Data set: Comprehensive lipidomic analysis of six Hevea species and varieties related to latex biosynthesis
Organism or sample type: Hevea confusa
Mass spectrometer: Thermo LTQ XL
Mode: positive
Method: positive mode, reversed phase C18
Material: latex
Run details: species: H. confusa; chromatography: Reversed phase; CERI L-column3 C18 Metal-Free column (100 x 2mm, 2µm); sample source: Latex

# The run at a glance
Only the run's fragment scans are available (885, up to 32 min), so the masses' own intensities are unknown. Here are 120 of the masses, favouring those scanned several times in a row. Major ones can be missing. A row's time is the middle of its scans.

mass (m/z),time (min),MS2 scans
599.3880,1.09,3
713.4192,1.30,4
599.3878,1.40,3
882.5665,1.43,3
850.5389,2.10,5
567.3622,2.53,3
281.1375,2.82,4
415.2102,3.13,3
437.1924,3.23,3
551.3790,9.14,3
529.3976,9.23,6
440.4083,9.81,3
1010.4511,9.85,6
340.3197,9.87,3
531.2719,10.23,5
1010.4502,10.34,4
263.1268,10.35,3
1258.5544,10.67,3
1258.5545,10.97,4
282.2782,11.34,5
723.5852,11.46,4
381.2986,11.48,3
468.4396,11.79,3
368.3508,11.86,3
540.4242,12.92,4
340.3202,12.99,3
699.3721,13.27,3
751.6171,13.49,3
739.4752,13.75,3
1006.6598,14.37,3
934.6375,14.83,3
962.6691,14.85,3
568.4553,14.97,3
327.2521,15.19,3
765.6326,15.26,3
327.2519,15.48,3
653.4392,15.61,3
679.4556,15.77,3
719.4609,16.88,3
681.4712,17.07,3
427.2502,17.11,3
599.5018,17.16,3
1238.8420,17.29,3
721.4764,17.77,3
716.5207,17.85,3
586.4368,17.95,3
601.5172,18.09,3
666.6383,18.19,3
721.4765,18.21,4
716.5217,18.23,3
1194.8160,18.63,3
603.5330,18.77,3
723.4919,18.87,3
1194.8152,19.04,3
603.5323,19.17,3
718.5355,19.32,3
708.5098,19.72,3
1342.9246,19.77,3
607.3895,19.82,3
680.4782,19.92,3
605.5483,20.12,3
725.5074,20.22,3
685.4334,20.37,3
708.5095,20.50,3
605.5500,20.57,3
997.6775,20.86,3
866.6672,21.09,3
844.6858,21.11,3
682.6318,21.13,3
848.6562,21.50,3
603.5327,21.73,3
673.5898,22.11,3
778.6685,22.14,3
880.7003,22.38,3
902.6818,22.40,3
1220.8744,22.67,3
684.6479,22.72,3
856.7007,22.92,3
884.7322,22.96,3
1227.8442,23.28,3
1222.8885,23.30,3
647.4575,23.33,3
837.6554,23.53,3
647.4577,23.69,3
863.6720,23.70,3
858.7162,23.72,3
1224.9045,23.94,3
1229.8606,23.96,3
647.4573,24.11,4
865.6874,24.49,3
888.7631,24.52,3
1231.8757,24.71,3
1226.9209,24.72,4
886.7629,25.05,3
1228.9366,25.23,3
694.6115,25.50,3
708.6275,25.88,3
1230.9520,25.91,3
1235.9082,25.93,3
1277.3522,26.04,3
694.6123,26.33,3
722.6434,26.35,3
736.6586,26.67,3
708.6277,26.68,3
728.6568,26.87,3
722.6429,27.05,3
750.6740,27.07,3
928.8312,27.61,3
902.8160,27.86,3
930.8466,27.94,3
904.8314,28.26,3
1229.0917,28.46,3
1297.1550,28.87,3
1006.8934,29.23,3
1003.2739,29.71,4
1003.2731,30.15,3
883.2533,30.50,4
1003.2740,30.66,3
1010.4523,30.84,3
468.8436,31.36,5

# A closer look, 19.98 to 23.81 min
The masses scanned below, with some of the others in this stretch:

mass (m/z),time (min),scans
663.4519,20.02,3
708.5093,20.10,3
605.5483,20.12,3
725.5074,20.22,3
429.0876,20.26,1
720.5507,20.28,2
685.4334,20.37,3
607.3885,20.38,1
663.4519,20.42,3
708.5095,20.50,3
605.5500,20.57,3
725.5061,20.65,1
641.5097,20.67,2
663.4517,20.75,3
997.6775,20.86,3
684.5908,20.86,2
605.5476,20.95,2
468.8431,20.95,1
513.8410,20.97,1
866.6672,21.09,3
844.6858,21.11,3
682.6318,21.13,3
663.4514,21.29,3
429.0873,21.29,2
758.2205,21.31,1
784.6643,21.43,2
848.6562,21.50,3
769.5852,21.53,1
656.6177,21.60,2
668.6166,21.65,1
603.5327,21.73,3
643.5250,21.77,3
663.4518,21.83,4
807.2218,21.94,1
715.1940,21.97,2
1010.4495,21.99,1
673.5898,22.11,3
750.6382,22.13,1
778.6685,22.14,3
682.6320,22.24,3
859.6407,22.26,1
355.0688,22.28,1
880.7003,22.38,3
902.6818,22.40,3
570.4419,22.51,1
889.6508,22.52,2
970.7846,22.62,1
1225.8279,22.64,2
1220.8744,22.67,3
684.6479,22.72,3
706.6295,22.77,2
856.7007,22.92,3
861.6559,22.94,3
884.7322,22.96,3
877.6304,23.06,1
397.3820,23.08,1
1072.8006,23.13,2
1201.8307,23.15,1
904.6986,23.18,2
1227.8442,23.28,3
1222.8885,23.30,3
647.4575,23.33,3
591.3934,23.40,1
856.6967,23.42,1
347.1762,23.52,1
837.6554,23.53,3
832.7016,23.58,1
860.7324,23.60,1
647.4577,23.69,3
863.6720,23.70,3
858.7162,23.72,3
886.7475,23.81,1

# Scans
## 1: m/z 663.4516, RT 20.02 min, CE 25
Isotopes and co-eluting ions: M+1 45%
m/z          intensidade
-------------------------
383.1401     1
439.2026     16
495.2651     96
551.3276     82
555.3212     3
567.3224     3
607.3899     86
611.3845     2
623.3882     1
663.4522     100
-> [M+H]+, C42H63O4P, CC(C)(C)c1ccc(OP(=O)(Oc2ccc(C(C)(C)C)cc2C(C)(C)C)Oc2ccc(C(C)(C)C)cc2C(C)(C)C)c(C(C)(C)C)c1, Tris(2,4-di-tert-butylphenyl)phosphate [level 2] Stereochemistry is not determined.

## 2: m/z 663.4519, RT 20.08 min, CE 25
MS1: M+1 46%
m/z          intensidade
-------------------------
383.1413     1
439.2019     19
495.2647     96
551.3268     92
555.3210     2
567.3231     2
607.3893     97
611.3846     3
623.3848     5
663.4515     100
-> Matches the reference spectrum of Tris(2,4-di-tert-butylphenyl)phosphate. Formula C42H63O4P, ion [M+H]+, structure CC(C)(C)c1ccc(OP(=O)(Oc2ccc(C(C)(C)C)cc2C(C)(C)C)Oc2ccc(C(C)(C)C)cc2C(C)(C)C)c(C(C)(C)C)c1. Stereochemistry is not determined.

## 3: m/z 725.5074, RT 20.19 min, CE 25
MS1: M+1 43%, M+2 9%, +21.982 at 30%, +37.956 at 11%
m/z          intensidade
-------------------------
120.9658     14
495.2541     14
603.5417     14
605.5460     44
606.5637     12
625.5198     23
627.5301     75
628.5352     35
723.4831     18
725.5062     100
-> Neutral losses: H3PO4 to 627.5301. Fragment formulas: 627.5301 C39H72NaO4+, 605.5460 C37H74NaO4+. Likely formula C39H75O8P ([M+Na]+, ion C39H75NaO8P+).

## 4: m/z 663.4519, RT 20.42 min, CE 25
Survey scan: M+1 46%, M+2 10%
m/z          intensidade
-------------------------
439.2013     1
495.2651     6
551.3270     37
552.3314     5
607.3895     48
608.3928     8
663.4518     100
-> Losses: C4H8 (butene) to 607.3895. [M+H]+ of C42H63O4P. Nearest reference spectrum Tris(2,4-di-tert-butylphenyl)phosphate, CC(C)(C)c1ccc(OP(=O)(Oc2ccc(C(C)(C)C)cc2C(C)(C)C)Oc2ccc(C(C)(C)C)cc2C(C)(C)C)c(C(C)(C)C)c1; the fit is partial, so an isomer is as likely.

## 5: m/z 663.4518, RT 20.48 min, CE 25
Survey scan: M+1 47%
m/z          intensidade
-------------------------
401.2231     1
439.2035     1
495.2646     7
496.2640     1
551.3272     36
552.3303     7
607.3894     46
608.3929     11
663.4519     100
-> Fragments: 607.3894 C38H56O4P+, 551.3272 C34H48O4P+. Level 3: C42H63O4P | [M+H]+ | Tris(2,4-di-tert-butylphenyl)phosphate or isomer | CC(C)(C)c1ccc(OP(=O)(Oc2ccc(C(C)(C)C)cc2C(C)(C)C)Oc2ccc(C(C)(C)C)cc2C(C)(C)C)c(C(C)(C)C)c1

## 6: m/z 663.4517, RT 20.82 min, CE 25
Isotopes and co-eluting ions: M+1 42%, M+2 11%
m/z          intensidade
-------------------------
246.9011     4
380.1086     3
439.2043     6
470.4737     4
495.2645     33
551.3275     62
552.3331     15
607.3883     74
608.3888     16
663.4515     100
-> Neutral losses: C4H8 to 607.3883. Fragments: 607.3883 C38H56O4P+, 551.3275 C34H48O4P+, 495.2645 C30H40O4P+. [M+H]+ of C42H63O4P, probably Tris(2,4-di-tert-butylphenyl)phosphate, CC(C)(C)c1ccc(OP(=O)(Oc2ccc(C(C)(C)C)cc2C(C)(C)C)Oc2ccc(C(C)(C)C)cc2C(C)(C)C)c(C(C)(C)C)c1. Class: Organic phosphoric acids and derivatives.
Structure candidates for C42H63O4P [M+H]+, most likely first: 87% Tris(2,4-di-tert-butylphenyl)phosphate, CC(C)(C)c1ccc(OP(=O)(Oc2ccc(C(C)(C)C)cc2C(C)(C)C)Oc2ccc(C(C)(C)C)cc2C(C)(C)C)c(C(C)(C)C)c1; 13% other

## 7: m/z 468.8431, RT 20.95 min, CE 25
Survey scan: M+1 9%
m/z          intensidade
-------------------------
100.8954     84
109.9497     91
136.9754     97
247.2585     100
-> Reads as inorganic or metal-containing ion.

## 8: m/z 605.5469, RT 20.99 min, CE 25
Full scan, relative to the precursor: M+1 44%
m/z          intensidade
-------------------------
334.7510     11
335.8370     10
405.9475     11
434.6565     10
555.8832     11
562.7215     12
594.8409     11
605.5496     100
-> Reads as inorganic or metal-containing ion.

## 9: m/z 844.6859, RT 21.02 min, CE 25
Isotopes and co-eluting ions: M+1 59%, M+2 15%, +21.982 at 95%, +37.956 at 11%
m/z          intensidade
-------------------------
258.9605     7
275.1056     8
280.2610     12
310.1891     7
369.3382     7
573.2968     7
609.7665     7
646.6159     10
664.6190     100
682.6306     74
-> Neutral losses: C6H10O5 to 682.6306, C6H12O6 to 664.6190. Likely formula C48H93NO10 ([M+H]+, ion C48H94NO10+). This scan alone may not settle the call.

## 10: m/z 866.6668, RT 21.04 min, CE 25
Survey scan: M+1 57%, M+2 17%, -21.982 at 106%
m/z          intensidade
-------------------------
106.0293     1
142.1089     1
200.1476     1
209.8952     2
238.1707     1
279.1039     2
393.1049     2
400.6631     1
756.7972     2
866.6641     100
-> Comes out with scan 9, and together they fit one molecule, C48H93NO10, as [M+H]+ there and [M+Na]+ here. That would make the ion C48H93NNaO10+.

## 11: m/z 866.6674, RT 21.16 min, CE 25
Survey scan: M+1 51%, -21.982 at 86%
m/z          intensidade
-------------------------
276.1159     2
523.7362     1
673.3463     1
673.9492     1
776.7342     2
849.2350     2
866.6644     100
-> Appears at about the same time as scan 9, and together they fit one molecule, C48H93NO10, as [M+H]+ there and [M+Na]+ here. So this ion is probably C48H93NNaO10+.

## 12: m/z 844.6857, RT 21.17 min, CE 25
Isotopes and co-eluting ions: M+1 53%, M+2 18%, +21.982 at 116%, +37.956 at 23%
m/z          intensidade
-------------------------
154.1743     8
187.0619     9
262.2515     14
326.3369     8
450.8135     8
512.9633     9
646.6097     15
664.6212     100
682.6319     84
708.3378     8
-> Fragment formulas: 682.6319 C42H84NO5+, 664.6212 C42H82NO4+, 646.6097 C42H80NO3+, 262.2515 C18H32N+. Likely formula C48H93NO10 ([M+H]+, ion C48H94NO10+).

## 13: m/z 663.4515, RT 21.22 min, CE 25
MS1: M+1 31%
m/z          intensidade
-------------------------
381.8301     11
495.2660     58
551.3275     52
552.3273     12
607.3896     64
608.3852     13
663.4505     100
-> Composition C42H64O4P+; not identified further. This scan alone may not settle the call.

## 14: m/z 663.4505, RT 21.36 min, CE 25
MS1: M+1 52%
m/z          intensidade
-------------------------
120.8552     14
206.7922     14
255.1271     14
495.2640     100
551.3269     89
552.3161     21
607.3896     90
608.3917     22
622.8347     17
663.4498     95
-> Composition C42H64O4P+; not identified further. This scan alone may not settle the call.
Structure candidates for C42H63O4P [M+H]+, most likely first: 31% Tris(2,4-di-tert-butylphenyl)phosphate, CC(C)(C)c1ccc(OP(=O)(Oc2ccc(C(C)(C)C)cc2C(C)(C)C)Oc2ccc(C(C)(C)C)cc2C(C)(C)C)c(C(C)(C)C)c1; 69% other

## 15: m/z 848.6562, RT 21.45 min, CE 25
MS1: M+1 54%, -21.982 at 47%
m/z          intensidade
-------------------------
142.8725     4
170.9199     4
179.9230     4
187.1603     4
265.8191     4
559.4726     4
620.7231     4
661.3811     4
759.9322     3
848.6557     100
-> Tentative composition C48H91NNaO9+. This ion alone may not settle the call.

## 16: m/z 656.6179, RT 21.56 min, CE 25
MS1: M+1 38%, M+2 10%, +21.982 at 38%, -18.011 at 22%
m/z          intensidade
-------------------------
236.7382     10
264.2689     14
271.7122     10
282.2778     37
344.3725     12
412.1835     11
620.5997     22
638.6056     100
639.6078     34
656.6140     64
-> Neutral losses: H2O to 638.6056. Assigned ions: 638.6056 C40H80NO4+, 282.2778 C18H36NO+. A weak lead: Cer 40:0;O4, C40H81NO5, [M+H]+.

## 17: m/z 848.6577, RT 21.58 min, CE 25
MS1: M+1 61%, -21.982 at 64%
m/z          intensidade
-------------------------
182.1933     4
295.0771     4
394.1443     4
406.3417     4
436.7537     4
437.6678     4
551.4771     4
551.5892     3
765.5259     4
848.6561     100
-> Tentative composition C48H91NNaO9+. This ion alone may not settle the call.

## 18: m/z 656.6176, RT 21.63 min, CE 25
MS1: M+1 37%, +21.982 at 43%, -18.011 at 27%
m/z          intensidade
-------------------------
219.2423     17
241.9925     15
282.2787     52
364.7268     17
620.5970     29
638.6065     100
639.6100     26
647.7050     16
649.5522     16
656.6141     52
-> Fragment formulas: 638.6065 C40H80NO4+, 282.2787 C18H36NO+. A weak lead: Cer 40:0;O4, C40H81NO5, [M+H]+.

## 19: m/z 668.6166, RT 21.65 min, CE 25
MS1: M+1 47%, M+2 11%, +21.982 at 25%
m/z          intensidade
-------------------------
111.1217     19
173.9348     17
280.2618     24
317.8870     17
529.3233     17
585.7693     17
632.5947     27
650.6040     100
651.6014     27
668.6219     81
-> Neutral losses: H2O to 650.6040, 2 H2O to 632.5947. Candidate ion formulas, none certain: C41H82NO5+, score 0.88. Top candidate: [M+H]+ of C41H81NO5. Under C41H82NO5+: assigned ions: 650.6040 C41H80NO4+, 632.5947 C41H78NO3+. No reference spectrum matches.

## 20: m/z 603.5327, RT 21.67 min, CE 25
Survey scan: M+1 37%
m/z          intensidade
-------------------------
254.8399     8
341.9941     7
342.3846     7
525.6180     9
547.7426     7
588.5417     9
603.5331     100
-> Reads as inorganic or metal-containing ion.

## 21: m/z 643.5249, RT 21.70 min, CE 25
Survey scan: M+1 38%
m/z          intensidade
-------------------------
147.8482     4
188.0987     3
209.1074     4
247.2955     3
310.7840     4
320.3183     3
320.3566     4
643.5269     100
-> Tentative composition C39H72NaO5+. This scan alone may not settle the call.

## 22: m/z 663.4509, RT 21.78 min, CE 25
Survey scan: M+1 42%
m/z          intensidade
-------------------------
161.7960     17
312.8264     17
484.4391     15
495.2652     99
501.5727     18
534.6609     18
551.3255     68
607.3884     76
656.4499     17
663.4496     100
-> Fragments: 607.3884 C38H56O4P+, 551.3255 C34H48O4P+. Tentatively Tris(2,4-di-tert-butylphenyl)phosphate, CC(C)(C)c1ccc(OP(=O)(Oc2ccc(C(C)(C)C)cc2C(C)(C)C)Oc2ccc(C(C)(C)C)cc2C(C)(C)C)c(C(C)(C)C)c1 (C42H63O4P, [M+H]+).

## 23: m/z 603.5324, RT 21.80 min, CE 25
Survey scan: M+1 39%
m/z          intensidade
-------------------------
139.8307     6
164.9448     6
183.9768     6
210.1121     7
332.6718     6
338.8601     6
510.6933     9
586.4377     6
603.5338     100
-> Reads as inorganic or metal-containing ion.

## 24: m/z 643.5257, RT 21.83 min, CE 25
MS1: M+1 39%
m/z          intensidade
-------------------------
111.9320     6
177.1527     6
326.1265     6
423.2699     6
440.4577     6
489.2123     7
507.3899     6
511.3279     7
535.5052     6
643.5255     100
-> Tentative composition C39H72NaO5+. This scan alone may not settle the call.

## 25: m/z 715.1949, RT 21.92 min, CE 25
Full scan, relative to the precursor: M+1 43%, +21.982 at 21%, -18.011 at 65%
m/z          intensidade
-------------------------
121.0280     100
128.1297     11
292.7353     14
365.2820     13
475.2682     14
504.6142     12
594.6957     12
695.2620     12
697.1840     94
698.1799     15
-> Ion C31H37F2N2O13S+; neutral C31H36F2N2O13S, RDBE 14; structure open.

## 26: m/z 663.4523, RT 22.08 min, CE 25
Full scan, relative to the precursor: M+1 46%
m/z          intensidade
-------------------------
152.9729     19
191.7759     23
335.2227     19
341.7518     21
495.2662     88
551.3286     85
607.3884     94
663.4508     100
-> Neutral losses: C4H8 to 607.3884. Composition C42H64O4P+; not identified further. This scan alone may not settle the call.

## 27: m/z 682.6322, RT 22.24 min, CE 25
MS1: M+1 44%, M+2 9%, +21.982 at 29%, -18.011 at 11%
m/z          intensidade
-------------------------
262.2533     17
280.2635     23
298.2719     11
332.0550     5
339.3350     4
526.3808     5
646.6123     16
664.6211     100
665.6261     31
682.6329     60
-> Peaks explained: 664.6211 C42H82NO4+, 298.2719 C18H36NO2+. Likely formula C42H83NO5 ([M+H]+, ion C42H84NO5+).

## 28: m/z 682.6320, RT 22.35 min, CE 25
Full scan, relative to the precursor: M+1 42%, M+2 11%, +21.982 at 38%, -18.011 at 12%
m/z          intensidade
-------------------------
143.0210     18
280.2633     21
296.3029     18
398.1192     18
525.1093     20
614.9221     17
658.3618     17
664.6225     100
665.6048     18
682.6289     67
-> Neutral losses: NH3 to 665.6048. Assigned product ions: 665.6048 C42H81O5+, 664.6225 C42H82NO4+. Tentative composition C42H84NO5+.

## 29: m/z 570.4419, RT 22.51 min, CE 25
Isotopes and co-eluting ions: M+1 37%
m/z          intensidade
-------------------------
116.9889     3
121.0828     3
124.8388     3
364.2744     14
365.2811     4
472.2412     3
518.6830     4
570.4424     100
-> Candidate ion formulas, none certain: C36H61NO2P+, score 0.17. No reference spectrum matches.

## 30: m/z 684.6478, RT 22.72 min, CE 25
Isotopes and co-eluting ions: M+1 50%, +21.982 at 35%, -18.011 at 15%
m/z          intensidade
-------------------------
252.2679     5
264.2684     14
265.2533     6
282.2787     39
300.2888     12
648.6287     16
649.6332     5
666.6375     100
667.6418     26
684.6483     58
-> Peaks explained: 666.6375 C42H84NO4+, 282.2787 C18H36NO+. A weak lead: Cer 42:0;O4, C42H85NO5, [M+H]+.

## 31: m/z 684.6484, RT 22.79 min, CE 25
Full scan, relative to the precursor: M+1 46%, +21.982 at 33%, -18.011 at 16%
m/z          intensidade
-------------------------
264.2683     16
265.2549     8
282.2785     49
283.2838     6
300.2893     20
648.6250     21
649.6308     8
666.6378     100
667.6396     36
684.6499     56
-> Neutral losses: 2 H2O to 648.6250. Assigned product ions: 666.6378 C42H84NO4+, 648.6250 C42H82NO3+, 282.2785 C18H36NO+. A weak lead: Cer 42:0;O4, C42H85NO5, [M+H]+.

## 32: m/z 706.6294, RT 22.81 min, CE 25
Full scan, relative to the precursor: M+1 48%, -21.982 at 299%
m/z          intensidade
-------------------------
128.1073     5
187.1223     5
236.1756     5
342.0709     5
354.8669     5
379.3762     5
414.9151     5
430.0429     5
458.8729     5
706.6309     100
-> Elutes with scan 30, and together they fit one molecule, C42H85NO5, as [M+H]+ there and [M+Na]+ here. That would make the ion C42H85NNaO5+.

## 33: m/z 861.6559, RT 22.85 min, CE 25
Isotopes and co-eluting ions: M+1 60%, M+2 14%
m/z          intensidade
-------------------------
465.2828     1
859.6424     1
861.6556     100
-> [M+Na]+ of C53H90O7; a weak lead is CCCCCCC=CCC=CCCCCCCC(=O)OCC1OC(OC2CCC3(C)C(=CCC4C3CCC3(C)C(C(C)CCC(CC)C(C)C)CCC43)C2)C(O)C(O)C1O or something close to it. Class: Steroids and steroid derivatives. This ion alone may not settle the call.

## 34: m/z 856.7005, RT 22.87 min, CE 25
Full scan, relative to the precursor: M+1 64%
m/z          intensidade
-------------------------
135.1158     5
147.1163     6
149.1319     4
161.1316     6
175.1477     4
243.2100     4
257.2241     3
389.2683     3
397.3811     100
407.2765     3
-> Comes out with scan 33, and together they fit one molecule, C53H90O7, as [M+Na]+ there and [M+NH4]+ here. The ion is then C53H94NO7+.
Structure candidates for C53H90O7 [M+NH4]+, most likely first: 29% CCCCCC=CCC=CCCCCCCCC(=O)OCC1OC(OC2CCC3(C)C(=CCC4C3CCC3(C)C(C(C)CCC(CC)C(C)C)CCC43)C2)C(O)C(O)C1O; 7% CCCCCC=CCC=CCCCCCCCC(=O)OC1C(O)C(CO)OC(OC2CCC3(C)C(=CCC4C3CCC3(C)C(C(C)CCC(CC)C(C)C)CCC43)C2)C1O; 64% other

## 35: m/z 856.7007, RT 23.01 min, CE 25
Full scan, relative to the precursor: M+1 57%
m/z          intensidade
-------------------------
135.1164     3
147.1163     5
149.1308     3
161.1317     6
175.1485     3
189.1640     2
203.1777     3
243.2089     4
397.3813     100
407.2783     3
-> Elutes with scan 33, and the two masses fit one molecule, C53H90O7, as [M+Na]+ there and [M+NH4]+ here. So this ion is probably C53H94NO7+.
Structure candidates for C53H90O7 [M+NH4]+, most likely first: 29% CCCCCC=CCC=CCCCCCCCC(=O)OCC1OC(OC2CCC3(C)C(=CCC4C3CCC3(C)C(C(C)CCC(CC)C(C)C)CCC43)C2)C(O)C(O)C1O; 7% CCCCCC=CCC=CCCCCCCCC(=O)OC1C(O)C(CO)OC(OC2CCC3(C)C(=CCC4C3CCC3(C)C(C(C)CCC(CC)C(C)C)CCC43)C2)C1O; 64% other

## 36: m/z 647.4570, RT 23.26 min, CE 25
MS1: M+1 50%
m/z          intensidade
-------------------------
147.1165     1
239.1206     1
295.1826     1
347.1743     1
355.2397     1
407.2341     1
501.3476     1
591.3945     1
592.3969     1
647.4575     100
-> Assigned ions: 591.3945 C38H56O3P+, 501.3476 C31H50O3P+, 355.2397 C27H31+, 347.1743 C20H28O3P+, 147.1165 C11H15+. Likely formula C42H63O3P ([M+H]+, ion C42H64O3P+).

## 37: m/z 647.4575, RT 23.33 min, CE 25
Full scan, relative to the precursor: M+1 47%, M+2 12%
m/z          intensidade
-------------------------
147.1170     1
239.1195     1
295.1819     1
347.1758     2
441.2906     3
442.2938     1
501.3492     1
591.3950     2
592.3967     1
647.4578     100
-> Fragments: 591.3950 C38H56O3P+, 347.1758 C20H28O3P+, 147.1170 C11H15+. Likely formula C42H63O3P ([M+H]+, ion C42H64O3P+).

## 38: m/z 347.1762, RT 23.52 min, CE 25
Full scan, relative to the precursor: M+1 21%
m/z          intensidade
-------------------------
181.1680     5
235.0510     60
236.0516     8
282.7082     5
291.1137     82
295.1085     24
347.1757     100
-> Neutral losses: C4H8 to 291.1137. Candidate ion formulas, none certain: C20H28O3P+, score 0.12. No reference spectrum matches.

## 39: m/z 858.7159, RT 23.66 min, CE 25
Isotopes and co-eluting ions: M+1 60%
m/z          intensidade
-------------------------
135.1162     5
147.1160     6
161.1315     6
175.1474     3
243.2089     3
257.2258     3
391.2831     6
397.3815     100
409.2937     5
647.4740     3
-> Assigned product ions: 409.2937 C24H41O5+, 397.3815 C29H49+, 391.2831 C24H39O4+, 161.1315 C12H17+, 147.1160 C11H15+, 135.1162 C10H15+. [M+NH4]+ of C53H92O7: Sitoindoside II, CCCCCCCCC=CCCCCCCCC(=O)OCC1OC(OC2CCC3(C)C(=CCC4C3CCC3(C)C(C(C)CCC(CC)C(C)C)CCC43)C2)C(O)C(O)C1O, or an isomer much like it. Class: Steroids and steroid derivatives.
Structure candidates for C53H92O7 [M+NH4]+, most likely first: 45% Sitoindoside II, CCCCCCCCC=CCCCCCCCC(=O)OCC1OC(OC2CCC3(C)C(=CCC4C3CCC3(C)C(C(C)CCC(CC)C(C)C)CCC43)C2)C(O)C(O)C1O; 55% other

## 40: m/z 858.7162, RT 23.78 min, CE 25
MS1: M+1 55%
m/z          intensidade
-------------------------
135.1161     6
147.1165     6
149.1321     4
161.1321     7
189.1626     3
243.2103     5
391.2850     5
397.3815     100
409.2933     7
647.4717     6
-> [M+NH4]+ of C53H92O7: Sitoindoside II, CCCCCCCCC=CCCCCCCCC(=O)OCC1OC(OC2CCC3(C)C(=CCC4C3CCC3(C)C(C(C)CCC(CC)C(C)C)CCC43)C2)C(O)C(O)C1O, or an isomer much like it.
Structure candidates for C53H92O7 [M+NH4]+, most likely first: 45% Sitoindoside II, CCCCCCCCC=CCCCCCCCC(=O)OCC1OC(OC2CCC3(C)C(=CCC4C3CCC3(C)C(C(C)CCC(CC)C(C)C)CCC43)C2)C(O)C(O)C1O; 55% other

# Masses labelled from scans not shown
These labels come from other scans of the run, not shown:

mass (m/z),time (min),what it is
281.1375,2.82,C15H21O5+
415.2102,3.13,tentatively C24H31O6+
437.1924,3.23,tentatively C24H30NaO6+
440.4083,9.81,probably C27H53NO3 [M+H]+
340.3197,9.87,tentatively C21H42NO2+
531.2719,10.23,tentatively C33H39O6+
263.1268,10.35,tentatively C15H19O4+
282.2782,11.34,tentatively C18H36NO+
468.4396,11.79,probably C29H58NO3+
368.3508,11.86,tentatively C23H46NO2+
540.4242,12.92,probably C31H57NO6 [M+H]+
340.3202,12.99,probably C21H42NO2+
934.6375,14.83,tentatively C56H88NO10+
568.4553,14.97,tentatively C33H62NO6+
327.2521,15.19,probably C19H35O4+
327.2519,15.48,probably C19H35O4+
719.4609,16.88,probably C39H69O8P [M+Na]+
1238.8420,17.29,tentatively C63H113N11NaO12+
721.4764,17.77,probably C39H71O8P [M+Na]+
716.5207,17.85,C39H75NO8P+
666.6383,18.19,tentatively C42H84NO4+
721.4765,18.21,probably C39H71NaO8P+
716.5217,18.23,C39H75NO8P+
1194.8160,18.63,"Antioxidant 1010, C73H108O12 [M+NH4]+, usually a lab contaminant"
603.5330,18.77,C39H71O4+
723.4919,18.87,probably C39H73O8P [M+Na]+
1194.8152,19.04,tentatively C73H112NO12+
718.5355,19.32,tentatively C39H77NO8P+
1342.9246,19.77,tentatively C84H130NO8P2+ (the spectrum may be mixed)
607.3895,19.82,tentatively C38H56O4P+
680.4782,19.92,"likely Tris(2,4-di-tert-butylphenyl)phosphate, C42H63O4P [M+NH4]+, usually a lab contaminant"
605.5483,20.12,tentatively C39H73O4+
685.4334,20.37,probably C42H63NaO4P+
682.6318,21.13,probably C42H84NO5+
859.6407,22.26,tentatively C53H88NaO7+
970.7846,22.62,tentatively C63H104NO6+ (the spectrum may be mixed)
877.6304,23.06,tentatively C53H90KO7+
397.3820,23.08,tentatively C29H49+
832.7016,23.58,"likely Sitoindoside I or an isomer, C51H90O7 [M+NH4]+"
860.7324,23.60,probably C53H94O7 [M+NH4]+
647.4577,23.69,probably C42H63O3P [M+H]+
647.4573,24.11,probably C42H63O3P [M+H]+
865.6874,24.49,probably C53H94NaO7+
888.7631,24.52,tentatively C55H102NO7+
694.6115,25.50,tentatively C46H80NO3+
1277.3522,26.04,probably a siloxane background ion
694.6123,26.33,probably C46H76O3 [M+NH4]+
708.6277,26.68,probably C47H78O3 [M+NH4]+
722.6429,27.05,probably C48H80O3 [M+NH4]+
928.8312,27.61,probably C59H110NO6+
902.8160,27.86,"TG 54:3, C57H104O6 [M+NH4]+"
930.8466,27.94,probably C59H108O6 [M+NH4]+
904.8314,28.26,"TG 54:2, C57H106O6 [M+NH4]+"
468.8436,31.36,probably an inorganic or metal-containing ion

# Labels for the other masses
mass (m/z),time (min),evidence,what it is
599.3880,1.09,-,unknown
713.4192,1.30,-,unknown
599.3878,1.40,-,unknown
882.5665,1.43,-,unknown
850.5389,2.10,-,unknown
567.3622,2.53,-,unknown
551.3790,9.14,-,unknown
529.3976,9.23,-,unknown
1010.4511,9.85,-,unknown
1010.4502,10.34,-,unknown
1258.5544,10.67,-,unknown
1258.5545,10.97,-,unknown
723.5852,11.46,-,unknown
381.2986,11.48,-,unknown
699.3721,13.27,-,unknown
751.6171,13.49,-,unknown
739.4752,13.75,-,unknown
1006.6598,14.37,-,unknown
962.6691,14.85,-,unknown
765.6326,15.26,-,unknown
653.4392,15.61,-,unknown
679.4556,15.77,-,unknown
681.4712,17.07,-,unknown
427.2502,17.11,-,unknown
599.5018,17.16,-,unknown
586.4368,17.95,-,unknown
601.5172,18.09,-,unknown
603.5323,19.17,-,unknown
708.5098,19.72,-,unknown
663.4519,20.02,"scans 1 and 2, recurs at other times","putatively Tris(2,4-di-tert-butylphenyl)phosphate, C42H63O4P [M+H]+, usually a lab contaminant (perhaps background, or a peak's tail)"
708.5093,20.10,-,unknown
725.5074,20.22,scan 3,probably C39H75O8P [M+Na]+
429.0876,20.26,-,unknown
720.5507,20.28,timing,probably [M+NH4]+ of the molecule that gives 725.5074 (C39H75O8P)
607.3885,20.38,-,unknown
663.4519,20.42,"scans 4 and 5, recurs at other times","tentatively Tris(2,4-di-tert-butylphenyl)phosphate or an isomer, C42H63O4P [M+H]+, usually a lab contaminant (perhaps background, or a peak's tail)"
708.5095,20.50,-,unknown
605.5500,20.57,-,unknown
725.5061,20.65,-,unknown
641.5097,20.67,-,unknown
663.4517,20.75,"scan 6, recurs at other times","likely Tris(2,4-di-tert-butylphenyl)phosphate, C42H63O4P [M+H]+, usually a lab contaminant (perhaps background, or a peak's tail)"
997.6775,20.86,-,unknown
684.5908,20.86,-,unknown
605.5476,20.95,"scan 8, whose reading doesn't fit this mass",unknown
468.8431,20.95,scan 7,probably an inorganic or metal-containing ion
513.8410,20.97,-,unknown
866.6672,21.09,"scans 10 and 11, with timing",probably [M+Na]+ of the molecule that gives 844.6858 (C48H93NO10)
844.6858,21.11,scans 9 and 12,probably C48H93NO10 [M+H]+
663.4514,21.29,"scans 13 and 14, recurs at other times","probably C42H64O4P+ (perhaps background, or a peak's tail)"
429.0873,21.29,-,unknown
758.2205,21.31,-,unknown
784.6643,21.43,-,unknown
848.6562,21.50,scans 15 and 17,tentatively C48H91NNaO9+
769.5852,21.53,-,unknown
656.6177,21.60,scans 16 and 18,"tentatively Cer 40:0;O4, C40H81NO5 [M+H]+"
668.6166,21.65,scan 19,unknown
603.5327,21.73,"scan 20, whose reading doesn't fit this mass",unknown
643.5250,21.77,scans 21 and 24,tentatively C39H72NaO5+
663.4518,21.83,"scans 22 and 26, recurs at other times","tentatively Tris(2,4-di-tert-butylphenyl)phosphate, C42H63O4P [M+H]+, usually a lab contaminant (perhaps background, or a peak's tail)"
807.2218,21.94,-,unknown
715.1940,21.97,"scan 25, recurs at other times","C31H37F2N2O13S+ (perhaps background, or a peak's tail)"
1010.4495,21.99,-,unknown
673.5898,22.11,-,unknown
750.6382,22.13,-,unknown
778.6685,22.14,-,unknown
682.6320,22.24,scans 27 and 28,probably C42H83NO5 [M+H]+
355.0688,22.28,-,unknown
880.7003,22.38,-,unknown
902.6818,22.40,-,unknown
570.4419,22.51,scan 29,unknown
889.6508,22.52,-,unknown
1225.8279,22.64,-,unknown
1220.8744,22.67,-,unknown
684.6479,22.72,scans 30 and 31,"tentatively Cer 42:0;O4, C42H85NO5 [M+H]+"
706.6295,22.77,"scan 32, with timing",probably [M+Na]+ of the molecule that gives 684.6479 (tentatively Cer 42:0;O4)
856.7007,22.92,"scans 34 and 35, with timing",probably [M+NH4]+ of the molecule that gives 861.6559 (C53H90O7)
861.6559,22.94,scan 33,"tentatively CCCCCCC=CCC=CCCCCCCC(=O)OCC1OC(OC2CCC3(C)C(=CCC4C3CCC3(C)C(C(C)CCC(CC)C(C)C)CCC43)C2)C(O)C(O)C1O or an isomer, C53H90O7 [M+Na]+"
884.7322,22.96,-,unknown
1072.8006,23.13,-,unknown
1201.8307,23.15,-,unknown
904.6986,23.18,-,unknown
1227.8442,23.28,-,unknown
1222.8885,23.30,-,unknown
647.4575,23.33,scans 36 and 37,probably C42H63O3P [M+H]+
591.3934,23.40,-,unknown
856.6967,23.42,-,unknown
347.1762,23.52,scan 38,unknown
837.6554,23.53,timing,probably [M+Na]+ of the molecule that gives 832.7016 (likely Sitoindoside I or an isomer)
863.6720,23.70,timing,probably [M+Na]+ of the molecule that gives 858.7162 (Sitoindoside II or an isomer)
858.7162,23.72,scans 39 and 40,"Sitoindoside II or an isomer, C53H92O7 [M+NH4]+"
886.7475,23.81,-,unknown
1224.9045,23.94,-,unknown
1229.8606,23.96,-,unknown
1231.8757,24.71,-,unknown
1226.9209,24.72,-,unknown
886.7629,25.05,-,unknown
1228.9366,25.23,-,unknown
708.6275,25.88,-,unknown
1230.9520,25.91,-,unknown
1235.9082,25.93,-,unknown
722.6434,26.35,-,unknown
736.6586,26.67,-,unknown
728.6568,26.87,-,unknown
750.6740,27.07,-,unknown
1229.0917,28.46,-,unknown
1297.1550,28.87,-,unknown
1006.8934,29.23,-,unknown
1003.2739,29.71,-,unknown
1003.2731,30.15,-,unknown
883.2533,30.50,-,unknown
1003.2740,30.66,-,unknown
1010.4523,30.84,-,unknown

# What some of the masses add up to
- At 20.22 min, 2 masses probably come from one molecule, C39H75O8P: 725.5074 [M+Na]+ and 720.5507 [M+NH4]+.
- At 21.11 min, 2 masses probably come from one molecule, C48H93NO10: 844.6858 [M+H]+ and 866.6672 [M+Na]+.
- At 22.72 min, 2 masses probably come from one molecule, tentatively Cer 42:0;O4 (C42H85NO5): 684.6479 [M+H]+ and 706.6295 [M+Na]+.
- At 22.94 min, 2 masses probably come from one molecule, tentatively CCCCCCC=CCC=CCCCCCCC(=O)OCC1OC(OC2CCC3(C)C(=CCC4C3CCC3(C)C(C(C)CCC(CC)C(C)C)CCC43)C2)C(O)C(O)C1O or an isomer (C53H90O7): 861.6559 [M+Na]+ and 856.7007 [M+NH4]+.
- At 23.58 min, 2 masses probably come from one molecule, likely Sitoindoside I or an isomer (C51H90O7): 832.7016 [M+NH4]+ and 837.6554 [M+Na]+.
- At 23.72 min, 2 masses probably come from one molecule, Sitoindoside II or an isomer (C53H92O7): 858.7162 [M+NH4]+ and 863.6720 [M+Na]+.